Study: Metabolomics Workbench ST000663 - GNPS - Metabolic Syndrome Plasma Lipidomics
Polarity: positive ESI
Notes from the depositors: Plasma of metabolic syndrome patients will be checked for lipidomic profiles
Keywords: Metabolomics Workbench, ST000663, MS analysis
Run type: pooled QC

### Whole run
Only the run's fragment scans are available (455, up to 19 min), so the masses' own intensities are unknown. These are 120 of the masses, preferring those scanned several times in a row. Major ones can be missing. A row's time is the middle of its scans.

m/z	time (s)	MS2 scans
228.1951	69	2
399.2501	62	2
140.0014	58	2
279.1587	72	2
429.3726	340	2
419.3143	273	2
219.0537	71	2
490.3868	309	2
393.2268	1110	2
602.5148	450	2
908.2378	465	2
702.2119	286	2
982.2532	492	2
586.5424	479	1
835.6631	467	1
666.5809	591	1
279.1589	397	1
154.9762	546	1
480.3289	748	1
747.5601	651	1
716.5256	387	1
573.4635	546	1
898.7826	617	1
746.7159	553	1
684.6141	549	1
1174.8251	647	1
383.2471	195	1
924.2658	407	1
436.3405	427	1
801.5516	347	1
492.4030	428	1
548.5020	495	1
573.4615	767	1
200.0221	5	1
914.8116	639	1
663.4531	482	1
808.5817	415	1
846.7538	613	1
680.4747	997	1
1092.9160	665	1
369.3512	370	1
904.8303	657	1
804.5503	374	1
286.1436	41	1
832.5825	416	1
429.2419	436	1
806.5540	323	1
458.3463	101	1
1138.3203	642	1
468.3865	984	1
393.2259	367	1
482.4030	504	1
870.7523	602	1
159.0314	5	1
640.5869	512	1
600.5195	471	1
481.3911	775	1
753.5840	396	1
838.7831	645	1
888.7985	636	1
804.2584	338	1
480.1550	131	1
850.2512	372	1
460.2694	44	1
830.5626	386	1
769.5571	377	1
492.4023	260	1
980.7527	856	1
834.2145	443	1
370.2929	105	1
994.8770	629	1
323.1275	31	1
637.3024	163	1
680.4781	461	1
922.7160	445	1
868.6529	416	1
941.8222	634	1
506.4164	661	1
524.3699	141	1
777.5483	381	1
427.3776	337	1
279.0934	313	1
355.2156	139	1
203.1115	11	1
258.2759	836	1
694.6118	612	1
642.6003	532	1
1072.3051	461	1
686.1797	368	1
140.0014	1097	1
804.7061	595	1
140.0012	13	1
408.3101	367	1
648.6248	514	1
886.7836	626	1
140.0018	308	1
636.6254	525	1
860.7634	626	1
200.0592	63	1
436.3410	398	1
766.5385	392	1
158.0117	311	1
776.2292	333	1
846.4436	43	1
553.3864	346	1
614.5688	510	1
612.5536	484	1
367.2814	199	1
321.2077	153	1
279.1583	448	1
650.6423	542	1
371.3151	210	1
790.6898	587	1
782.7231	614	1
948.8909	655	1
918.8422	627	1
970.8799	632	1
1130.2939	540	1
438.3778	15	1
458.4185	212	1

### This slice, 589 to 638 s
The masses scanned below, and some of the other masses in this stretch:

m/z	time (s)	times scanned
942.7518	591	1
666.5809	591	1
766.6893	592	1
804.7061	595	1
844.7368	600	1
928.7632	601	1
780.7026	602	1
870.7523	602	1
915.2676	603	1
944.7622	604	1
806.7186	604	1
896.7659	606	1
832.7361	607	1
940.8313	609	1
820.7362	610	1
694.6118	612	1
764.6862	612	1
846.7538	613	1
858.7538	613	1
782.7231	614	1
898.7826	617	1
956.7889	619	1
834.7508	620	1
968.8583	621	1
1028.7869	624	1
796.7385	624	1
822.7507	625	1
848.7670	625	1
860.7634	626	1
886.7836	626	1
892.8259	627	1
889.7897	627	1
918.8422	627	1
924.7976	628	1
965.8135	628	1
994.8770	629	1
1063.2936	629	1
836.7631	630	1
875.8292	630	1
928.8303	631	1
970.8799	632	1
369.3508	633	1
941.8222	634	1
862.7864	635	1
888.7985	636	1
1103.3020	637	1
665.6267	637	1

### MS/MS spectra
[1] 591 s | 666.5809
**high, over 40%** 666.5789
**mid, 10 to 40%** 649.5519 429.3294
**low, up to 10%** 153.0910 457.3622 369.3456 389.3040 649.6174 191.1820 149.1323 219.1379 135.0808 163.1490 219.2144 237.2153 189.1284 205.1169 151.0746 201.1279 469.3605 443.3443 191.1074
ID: C44H76NO3+; most likely C44H72O3 as [M+NH4]+. No structure assigned. Confidence 0.84.
Structure candidates for C44H72O3 [M+NH4]+, most likely first: CCCCCCCCCCCCCCCC(=O)Oc1cc2c(c(C)c1C)OC(C)(CCC=C(C)CCC=C(C)CCC=C(C)C)CC2 (in silico), p=18%; other, p=82%

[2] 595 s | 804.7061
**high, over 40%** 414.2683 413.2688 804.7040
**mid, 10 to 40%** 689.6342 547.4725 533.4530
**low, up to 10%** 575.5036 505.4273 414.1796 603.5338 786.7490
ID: Composition C50H94NO6+; not identified further. Confidence 0.94. Class: Glycerolipids. A better scan would help confirm this.

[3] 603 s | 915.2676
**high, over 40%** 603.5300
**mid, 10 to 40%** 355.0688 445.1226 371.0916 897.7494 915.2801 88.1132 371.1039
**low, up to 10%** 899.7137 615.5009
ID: Likely siloxane background ion. A better scan would help confirm this. Confidence 0.92.

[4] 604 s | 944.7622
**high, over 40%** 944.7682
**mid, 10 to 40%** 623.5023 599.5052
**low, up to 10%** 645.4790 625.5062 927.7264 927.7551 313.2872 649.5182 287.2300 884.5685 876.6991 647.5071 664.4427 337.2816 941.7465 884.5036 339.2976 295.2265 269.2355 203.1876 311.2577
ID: Ion formula probably C59H103NNaO6+. Another ion of the same compound would help confirm this. Confidence 0.86.

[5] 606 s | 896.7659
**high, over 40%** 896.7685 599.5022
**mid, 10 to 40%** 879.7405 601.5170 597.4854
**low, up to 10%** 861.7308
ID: triacylglycerol; TG 54:6; C57H98O6; [M+NH4]+.

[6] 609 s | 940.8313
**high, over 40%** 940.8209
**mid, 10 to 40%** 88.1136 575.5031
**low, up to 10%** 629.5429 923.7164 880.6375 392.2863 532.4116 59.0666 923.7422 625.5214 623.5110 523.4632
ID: Ion formula probably C60H110NO6+.

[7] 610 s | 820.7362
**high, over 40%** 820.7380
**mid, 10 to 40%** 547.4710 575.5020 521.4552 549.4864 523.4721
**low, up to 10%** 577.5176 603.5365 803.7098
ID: [M+NH4]+ of TG 48:2, C51H94O6 (rule-based lipid annotation).

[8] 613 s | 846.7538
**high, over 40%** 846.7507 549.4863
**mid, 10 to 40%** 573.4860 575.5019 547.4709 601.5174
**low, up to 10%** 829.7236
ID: Lipid: TG 50:3 (C53H96O6, [M+NH4]+). Sum composition; the individual chains are not resolved.

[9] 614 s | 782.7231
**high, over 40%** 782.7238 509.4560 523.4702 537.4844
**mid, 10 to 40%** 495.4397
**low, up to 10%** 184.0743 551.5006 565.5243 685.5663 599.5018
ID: triacylglycerol; TG 45:0; C48H92O6; [M+NH4]+. Only the total of carbons and double bonds is known.

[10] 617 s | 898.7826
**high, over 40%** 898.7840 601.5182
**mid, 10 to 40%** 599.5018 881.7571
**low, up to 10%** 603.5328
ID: Assigned ions: 881.7571 C57H101O6+, 603.5328 C39H71O4+, 601.5182 C39H69O4+, 599.5018 C39H67O4+. Lipid: TG 54:5 (C57H100O6, [M+NH4]+). Only the total of carbons and double bonds is known.

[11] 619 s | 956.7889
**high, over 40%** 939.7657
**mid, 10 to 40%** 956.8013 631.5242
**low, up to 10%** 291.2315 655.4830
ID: Mass differences fit NH3 to 939.7657. C59H106NO8+; most likely C59H102O8 as [M+NH4]+. No structure assigned. Confidence 0.75.

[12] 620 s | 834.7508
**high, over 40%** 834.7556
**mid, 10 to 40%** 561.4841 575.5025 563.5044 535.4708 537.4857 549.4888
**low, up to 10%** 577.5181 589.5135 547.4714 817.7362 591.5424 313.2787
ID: Peaks explained: 575.5025 C37H67O4+, 563.5044 C36H67O4+, 537.4857 C34H65O4+, 535.4708 C34H63O4+. Lipid: TG 49:2 (C52H96O6, [M+NH4]+). Only the total of carbons and double bonds is known.

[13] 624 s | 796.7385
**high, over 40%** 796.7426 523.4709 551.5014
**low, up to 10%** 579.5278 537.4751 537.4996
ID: Fragment formulas: 551.5014 C35H67O4+, 523.4709 C33H63O4+. Level 3: TG 46:0 | C49H94O6 | [M+NH4]+.

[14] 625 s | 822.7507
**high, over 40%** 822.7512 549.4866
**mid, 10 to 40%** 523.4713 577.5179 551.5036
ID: Lipid: TG 48:1 (C51H96O6, [M+NH4]+). Only the total of carbons and double bonds is known.

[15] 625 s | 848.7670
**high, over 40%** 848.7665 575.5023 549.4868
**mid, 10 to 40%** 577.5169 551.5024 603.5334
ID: triacylglycerol; TG 50:2; C53H98O6; [M+NH4]+.

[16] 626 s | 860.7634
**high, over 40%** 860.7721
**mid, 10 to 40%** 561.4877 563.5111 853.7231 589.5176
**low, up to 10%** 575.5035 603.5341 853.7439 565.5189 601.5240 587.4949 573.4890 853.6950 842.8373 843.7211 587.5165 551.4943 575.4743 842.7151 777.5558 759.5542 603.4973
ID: Assigned ions: 589.5176 C38H69O4+, 575.5035 C37H67O4+, 561.4877 C36H65O4+. triacylglycerol; TG 51:3; C54H98O6; [M+NH4]+.

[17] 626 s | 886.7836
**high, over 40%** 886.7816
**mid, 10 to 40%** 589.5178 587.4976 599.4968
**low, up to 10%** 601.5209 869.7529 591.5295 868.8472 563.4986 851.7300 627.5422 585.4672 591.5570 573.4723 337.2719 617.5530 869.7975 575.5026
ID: Assigned product ions: 601.5209 C39H69O4+, 589.5178 C38H69O4+. triacylglycerol; TG 53:4; C56H100O6; [M+NH4]+.

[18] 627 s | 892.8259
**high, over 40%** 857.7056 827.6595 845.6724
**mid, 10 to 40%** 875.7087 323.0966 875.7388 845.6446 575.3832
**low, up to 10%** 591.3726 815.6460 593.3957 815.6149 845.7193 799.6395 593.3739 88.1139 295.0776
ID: Composition C56H110NO6+; not identified further. A better scan would help confirm this. Much of the strong signal is not assigned to this ion.

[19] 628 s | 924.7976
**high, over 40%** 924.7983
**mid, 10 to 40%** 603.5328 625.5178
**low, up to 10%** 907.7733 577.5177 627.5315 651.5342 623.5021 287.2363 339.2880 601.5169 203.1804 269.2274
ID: Assigned product ions: 625.5178 C41H69O4+, 603.5328 C39H71O4+. Lipid: TG 56:6 (C59H102O6, [M+NH4]+).

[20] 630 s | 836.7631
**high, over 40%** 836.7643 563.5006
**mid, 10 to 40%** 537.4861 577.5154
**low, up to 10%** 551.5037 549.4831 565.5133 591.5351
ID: Ion formula probably C52H100NO6+.

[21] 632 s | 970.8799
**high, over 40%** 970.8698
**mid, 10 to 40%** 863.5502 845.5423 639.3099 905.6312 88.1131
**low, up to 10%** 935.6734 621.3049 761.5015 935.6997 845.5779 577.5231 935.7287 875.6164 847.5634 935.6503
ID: Ion formula probably C62H116NO6+. A better scan would help confirm this.

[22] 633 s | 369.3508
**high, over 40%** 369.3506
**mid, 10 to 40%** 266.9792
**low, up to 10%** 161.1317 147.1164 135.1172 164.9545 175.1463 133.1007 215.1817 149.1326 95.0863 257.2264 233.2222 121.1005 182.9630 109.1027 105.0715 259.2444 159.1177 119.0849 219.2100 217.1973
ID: Ion formula probably C27H45+. A better scan would help confirm this.

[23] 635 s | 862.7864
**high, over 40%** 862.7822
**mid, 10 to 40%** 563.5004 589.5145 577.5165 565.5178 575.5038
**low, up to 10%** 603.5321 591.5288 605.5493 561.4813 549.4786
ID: Level 3: TG 51:2 | C54H100O6 | [M+NH4]+. Only the total of carbons and double bonds is known.

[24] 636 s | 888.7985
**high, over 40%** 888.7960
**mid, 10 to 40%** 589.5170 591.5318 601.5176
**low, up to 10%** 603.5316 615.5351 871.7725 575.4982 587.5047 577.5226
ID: Lipid: TG 53:3 (C56H102O6, [M+NH4]+).

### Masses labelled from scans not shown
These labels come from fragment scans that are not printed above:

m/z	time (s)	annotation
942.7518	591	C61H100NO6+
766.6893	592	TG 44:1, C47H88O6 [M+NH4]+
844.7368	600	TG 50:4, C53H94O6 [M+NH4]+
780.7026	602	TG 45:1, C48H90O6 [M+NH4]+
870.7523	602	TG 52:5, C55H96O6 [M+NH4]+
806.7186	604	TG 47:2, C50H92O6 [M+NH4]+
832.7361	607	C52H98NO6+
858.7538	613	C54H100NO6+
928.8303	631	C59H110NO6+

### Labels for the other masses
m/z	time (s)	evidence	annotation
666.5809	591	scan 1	probably C44H72O3 [M+NH4]+
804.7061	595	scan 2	probably C50H94NO6+
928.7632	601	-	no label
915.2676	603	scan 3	probably a siloxane background ion
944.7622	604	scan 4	tentatively C59H103NNaO6+
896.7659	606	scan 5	TG 54:6, C57H98O6 [M+NH4]+
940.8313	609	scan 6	tentatively C60H110NO6+
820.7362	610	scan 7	TG 48:2, C51H94O6 [M+NH4]+
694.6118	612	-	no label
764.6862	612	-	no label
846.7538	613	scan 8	TG 50:3, C53H96O6 [M+NH4]+
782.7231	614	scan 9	TG 45:0, C48H92O6 [M+NH4]+
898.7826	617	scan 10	TG 54:5, C57H100O6 [M+NH4]+
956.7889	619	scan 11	probably C59H102O8 [M+NH4]+
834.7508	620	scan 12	TG 49:2, C52H96O6 [M+NH4]+
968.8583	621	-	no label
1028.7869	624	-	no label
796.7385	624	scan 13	TG 46:0, C49H94O6 [M+NH4]+
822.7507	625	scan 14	TG 48:1, C51H96O6 [M+NH4]+
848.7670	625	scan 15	TG 50:2, C53H98O6 [M+NH4]+
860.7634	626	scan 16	TG 51:3, C54H98O6 [M+NH4]+
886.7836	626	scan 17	TG 53:4, C56H100O6 [M+NH4]+
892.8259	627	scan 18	probably C56H110NO6+ (the spectrum may be mixed)
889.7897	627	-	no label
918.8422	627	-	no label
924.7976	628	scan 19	TG 56:6, C59H102O6 [M+NH4]+
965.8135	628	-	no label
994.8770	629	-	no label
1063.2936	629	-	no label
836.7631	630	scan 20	perhaps an isotope peak of C52H100NO6+
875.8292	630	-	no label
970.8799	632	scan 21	tentatively C62H116NO6+
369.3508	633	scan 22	tentatively C27H45+
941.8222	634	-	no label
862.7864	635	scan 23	TG 51:2, C54H100O6 [M+NH4]+
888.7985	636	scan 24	TG 53:3, C56H102O6 [M+NH4]+
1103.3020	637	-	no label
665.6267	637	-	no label